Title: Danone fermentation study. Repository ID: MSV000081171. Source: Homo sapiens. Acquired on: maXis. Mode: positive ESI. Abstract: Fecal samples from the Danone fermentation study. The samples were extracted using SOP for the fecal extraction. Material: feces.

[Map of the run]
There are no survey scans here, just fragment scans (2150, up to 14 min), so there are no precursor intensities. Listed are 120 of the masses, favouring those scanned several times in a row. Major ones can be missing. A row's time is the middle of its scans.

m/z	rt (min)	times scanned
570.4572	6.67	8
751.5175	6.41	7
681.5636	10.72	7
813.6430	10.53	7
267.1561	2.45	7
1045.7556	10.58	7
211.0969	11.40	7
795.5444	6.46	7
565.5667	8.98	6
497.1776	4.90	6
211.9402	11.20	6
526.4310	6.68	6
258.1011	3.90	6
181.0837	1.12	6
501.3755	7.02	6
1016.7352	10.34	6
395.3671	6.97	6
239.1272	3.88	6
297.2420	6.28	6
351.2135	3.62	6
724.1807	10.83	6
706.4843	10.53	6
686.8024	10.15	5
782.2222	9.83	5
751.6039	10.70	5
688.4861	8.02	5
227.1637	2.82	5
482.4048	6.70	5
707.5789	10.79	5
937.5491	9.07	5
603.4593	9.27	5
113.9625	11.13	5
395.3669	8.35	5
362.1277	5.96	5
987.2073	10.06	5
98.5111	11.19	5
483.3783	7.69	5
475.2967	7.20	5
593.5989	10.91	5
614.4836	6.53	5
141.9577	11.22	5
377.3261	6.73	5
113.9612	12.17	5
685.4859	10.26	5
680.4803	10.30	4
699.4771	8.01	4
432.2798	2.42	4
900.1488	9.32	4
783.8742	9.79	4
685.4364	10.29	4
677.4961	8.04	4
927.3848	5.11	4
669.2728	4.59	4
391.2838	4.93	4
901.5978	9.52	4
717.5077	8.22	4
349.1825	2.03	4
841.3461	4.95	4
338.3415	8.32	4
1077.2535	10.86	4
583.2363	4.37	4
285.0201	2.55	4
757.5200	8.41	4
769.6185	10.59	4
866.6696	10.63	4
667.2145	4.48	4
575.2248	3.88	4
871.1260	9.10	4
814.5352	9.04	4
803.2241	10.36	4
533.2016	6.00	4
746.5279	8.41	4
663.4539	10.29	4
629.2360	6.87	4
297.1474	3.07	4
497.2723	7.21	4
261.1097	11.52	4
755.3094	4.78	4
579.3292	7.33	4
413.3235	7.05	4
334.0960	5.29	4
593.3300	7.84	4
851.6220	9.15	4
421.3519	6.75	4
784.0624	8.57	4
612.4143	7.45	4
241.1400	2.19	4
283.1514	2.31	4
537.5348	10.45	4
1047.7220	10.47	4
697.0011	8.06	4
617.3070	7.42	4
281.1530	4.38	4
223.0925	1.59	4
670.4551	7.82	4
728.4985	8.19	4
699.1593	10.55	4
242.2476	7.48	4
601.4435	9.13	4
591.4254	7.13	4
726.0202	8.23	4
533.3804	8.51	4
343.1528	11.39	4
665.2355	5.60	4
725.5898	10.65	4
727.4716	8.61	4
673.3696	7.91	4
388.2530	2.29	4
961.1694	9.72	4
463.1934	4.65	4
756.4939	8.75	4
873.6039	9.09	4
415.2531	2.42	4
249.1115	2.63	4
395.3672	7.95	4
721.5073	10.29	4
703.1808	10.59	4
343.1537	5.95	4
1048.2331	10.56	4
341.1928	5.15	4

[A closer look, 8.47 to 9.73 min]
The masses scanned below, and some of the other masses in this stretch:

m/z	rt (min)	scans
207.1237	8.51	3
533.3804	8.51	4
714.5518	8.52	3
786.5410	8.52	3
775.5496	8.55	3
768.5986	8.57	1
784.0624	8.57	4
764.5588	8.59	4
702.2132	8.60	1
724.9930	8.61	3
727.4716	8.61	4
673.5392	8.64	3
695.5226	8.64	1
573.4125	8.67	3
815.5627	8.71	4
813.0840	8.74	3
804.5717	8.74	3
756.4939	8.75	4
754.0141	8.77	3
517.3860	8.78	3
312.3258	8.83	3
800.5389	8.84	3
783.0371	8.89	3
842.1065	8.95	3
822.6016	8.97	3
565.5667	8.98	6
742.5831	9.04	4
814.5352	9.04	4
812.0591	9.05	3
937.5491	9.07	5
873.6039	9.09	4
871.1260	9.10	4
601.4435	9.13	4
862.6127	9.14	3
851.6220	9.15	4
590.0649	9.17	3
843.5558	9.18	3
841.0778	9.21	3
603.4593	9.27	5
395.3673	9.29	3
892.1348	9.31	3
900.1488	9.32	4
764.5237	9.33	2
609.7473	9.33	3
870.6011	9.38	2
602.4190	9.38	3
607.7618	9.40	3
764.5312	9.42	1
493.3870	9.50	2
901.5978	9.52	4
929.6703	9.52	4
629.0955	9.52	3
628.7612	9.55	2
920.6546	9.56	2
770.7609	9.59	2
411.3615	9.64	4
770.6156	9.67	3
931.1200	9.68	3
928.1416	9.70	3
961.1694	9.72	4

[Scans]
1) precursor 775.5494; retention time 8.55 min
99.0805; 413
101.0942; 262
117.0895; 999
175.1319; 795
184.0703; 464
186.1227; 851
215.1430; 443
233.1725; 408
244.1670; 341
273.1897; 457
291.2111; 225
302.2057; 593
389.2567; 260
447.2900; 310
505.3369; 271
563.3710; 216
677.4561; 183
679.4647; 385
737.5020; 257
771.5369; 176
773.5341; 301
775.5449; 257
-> Low-mass fragments fit 99.0805 C6H11O+.

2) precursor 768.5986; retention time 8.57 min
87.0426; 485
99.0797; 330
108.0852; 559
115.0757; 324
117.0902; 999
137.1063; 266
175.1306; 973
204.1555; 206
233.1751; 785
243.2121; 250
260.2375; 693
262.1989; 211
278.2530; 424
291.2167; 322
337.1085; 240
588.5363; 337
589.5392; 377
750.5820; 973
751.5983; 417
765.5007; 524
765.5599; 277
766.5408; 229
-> Tentatively the lipid HexCer 38:3;O3 (C44H81NO9, [M+H]+).

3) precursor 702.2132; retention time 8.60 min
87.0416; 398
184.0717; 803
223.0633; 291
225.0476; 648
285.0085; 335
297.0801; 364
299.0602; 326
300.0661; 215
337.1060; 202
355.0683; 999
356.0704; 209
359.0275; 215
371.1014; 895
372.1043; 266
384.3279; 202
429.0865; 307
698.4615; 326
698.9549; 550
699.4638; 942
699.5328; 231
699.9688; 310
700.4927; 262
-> Likely siloxane background ion. A better scan would help confirm this.

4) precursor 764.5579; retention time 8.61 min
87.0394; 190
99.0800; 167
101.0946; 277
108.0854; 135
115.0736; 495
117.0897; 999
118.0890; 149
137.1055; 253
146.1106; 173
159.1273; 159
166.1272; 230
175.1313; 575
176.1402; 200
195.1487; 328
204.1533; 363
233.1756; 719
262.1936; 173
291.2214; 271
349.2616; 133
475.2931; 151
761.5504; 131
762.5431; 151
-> Tentatively the lipid PC O-36:6 (C44H78NO7P, [M+H]+). A better scan would help confirm this.
Peak assignments: 99.0800: C6H11O+; 101.0946: C6H13O+; 117.0897: C6H13O2+; 175.1313: C9H19O3+; 233.1756: C15H23NO+•; 475.2931: C28H44O4P+

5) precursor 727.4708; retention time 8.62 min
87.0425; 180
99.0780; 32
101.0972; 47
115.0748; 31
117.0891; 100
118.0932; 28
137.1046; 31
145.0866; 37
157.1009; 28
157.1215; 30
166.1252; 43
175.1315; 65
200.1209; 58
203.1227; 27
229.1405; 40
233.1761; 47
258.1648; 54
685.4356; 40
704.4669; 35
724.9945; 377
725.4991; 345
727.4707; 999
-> Low-mass fragments fit 157.1215 C9H17O2+, 157.1009 C12H13+, 115.0748 C6H11O2+.

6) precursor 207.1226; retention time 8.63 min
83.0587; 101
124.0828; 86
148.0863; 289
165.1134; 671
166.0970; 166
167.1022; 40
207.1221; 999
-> Likely formula C10H14N4O ([M+H]+, ion C10H15N4O+).

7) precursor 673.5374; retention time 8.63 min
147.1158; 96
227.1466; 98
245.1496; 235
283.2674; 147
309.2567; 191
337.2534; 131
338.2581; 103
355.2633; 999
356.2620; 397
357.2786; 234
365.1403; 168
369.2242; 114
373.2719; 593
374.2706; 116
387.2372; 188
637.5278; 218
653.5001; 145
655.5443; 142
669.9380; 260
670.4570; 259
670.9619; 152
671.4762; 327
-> Ion formula C42H73O6+; adduct and structure open. A better scan would help confirm this.

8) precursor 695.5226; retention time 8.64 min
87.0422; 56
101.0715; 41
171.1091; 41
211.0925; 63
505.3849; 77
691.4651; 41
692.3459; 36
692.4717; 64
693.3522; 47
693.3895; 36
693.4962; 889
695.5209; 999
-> Ion formula C42H72NaO6+; adduct and structure open. Another ion of the same compound would help confirm this.

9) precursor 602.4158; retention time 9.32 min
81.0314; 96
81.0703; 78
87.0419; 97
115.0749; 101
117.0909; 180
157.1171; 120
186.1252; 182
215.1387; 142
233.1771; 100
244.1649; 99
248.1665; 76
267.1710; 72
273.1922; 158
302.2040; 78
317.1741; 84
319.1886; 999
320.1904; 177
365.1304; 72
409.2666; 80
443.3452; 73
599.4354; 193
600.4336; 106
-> Low-mass fragments fit 117.0909 C6H13O2+, 115.0749 C6H11O2+. Formula candidates: C34H56N3O6+ 0.08.

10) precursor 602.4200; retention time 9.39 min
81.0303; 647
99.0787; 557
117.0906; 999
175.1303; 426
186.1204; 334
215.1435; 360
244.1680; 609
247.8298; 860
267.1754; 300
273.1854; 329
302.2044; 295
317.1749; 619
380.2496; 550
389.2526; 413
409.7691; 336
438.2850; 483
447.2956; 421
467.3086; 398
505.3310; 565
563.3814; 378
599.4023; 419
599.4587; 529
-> Low-mass fragments fit 117.0906 C6H13O2+.

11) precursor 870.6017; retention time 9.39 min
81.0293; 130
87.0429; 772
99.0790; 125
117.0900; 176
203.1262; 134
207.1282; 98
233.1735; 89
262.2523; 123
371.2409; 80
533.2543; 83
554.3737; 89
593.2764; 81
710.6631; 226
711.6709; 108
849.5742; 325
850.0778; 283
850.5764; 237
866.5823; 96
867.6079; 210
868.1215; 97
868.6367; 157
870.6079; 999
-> Low-mass fragments fit 87.0429 C4H7O2+.

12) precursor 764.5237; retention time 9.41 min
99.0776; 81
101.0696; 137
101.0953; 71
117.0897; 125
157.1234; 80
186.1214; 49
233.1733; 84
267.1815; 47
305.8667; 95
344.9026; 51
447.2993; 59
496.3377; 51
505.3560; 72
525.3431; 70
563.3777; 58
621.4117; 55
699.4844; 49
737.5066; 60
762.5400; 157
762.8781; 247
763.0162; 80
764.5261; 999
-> Neutral losses: HCN to 737.5066. Low-mass fragments fit 101.0696 C4H9N2O+.

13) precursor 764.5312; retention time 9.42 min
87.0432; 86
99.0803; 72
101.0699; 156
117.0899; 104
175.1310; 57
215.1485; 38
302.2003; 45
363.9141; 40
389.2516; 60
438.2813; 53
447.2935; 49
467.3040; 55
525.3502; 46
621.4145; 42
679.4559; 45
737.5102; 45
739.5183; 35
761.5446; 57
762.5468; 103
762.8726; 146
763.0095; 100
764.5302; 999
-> Low-mass fragments fit 101.0699 C4H9N2O+, 99.0803 C6H11O+, 87.0432 C4H7O2+.

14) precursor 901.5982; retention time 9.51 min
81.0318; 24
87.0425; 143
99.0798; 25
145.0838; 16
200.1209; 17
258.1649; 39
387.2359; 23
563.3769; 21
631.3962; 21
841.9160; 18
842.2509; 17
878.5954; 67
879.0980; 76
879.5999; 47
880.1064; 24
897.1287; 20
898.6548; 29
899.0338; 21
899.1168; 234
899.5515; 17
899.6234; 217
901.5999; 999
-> Low-mass fragments fit 87.0425 C4H7O2+.

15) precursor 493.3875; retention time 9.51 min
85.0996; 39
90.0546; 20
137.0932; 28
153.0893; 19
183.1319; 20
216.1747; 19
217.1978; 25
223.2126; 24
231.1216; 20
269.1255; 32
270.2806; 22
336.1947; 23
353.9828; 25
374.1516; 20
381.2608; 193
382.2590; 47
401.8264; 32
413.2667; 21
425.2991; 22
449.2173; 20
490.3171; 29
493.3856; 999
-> Ion formula probably C28H54NaO5+. A better scan would help confirm this.

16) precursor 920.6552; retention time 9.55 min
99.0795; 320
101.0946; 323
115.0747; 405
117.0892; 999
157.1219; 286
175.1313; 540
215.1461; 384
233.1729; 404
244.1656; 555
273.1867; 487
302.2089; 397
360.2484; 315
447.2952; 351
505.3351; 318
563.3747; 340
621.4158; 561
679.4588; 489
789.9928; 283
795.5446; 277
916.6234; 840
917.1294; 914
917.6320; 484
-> Low-mass fragments fit 157.1219 C9H17O2+, 115.0747 C6H11O2+.

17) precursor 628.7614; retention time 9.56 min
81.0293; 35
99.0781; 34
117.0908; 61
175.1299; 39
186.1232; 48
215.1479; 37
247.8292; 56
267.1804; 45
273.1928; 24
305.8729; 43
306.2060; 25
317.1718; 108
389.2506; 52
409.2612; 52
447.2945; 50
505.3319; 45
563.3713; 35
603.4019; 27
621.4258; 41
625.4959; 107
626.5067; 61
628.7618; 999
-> Likely inorganic or metal-containing ion. A better scan would help confirm this.

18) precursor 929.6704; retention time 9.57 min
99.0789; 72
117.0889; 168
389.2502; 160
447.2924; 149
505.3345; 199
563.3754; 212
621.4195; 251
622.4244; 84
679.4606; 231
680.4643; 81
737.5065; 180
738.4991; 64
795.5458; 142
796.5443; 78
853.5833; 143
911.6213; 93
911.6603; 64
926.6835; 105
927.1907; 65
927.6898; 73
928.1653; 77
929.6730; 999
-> No confident match or formula.

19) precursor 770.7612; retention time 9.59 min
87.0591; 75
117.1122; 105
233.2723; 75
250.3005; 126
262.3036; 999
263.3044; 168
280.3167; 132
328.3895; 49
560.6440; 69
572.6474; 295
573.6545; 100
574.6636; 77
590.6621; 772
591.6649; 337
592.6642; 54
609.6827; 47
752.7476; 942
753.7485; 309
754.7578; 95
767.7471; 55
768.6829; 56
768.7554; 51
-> Neutral losses: H2O to 752.7476. Low-mass fragments fit 117.1122 C4H13N4+.

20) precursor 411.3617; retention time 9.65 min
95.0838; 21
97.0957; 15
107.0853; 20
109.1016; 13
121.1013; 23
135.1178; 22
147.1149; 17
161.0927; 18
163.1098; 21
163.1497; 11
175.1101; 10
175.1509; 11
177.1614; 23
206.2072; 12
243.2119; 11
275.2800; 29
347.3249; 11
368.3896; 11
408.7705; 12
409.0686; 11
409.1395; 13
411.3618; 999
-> Ion formula probably C29H47O+.

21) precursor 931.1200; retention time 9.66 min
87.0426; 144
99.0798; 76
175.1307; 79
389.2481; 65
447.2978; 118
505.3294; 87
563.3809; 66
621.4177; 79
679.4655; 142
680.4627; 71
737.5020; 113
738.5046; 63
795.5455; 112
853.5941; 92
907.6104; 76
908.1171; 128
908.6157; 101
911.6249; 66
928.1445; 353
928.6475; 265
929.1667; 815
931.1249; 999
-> Low-mass fragments fit 99.0798 C6H11O+, 87.0426 C4H7O2+.

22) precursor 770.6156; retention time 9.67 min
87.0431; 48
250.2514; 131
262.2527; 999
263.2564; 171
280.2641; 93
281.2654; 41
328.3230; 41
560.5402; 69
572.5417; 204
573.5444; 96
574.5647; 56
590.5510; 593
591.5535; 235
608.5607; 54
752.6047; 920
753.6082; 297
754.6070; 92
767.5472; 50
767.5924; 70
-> Ion formula probably C44H84NO9+. A better scan would help confirm this.

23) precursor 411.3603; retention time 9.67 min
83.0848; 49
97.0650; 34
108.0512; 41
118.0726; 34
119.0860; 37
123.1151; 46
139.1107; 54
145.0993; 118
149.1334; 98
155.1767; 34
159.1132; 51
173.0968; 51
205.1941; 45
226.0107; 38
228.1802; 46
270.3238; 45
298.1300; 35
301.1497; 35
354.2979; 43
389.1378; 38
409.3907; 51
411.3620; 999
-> Ion formula probably C29H47O+. A better scan would help confirm this.

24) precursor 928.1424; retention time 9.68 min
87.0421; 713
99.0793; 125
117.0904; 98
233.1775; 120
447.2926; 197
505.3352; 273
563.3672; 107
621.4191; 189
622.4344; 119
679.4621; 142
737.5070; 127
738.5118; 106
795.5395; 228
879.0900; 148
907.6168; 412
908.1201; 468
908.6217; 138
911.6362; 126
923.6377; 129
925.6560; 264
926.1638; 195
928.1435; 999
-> Low-mass fragments fit 117.0904 C6H13O2+.

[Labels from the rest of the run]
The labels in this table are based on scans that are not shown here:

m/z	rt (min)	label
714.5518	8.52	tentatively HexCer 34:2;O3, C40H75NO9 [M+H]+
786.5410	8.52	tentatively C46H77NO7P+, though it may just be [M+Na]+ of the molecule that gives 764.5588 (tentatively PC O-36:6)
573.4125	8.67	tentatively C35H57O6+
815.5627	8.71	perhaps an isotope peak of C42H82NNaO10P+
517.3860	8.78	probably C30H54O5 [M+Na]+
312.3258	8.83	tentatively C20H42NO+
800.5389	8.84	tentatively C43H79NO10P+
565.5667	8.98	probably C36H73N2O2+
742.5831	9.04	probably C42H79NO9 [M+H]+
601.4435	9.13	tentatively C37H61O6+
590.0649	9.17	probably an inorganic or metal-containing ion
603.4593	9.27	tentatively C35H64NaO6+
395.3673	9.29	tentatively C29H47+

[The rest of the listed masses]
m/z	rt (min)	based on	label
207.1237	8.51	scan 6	probably C10H14N4O [M+H]+
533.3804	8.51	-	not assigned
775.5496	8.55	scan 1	not assigned
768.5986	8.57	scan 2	tentatively HexCer 38:3;O3, C44H81NO9 [M+H]+
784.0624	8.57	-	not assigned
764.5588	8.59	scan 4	tentatively PC O-36:6, C44H78NO7P [M+H]+
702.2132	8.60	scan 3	probably a siloxane background ion
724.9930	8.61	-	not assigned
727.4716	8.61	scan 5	not assigned
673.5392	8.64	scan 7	probably C42H73O6+
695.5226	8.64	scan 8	probably C42H72NaO6+
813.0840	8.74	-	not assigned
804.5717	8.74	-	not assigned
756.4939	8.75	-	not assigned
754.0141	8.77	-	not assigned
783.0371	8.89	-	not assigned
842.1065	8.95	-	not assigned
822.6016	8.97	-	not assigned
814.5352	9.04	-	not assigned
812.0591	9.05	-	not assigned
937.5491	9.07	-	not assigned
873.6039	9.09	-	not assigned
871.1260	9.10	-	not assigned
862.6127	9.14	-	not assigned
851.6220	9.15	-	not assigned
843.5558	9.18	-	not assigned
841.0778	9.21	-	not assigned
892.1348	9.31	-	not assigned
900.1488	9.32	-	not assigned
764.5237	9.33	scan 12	not assigned
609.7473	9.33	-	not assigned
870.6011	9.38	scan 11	not assigned
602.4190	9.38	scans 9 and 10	not assigned
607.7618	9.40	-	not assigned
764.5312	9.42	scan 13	not assigned
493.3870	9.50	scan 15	tentatively C28H54NaO5+
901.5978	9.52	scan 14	not assigned
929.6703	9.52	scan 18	not assigned
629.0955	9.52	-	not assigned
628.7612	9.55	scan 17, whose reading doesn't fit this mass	not assigned
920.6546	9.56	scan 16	not assigned
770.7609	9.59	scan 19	not assigned
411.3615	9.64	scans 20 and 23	tentatively C29H47O+
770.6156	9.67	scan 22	tentatively C44H84NO9+
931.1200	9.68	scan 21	not assigned
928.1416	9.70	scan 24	not assigned
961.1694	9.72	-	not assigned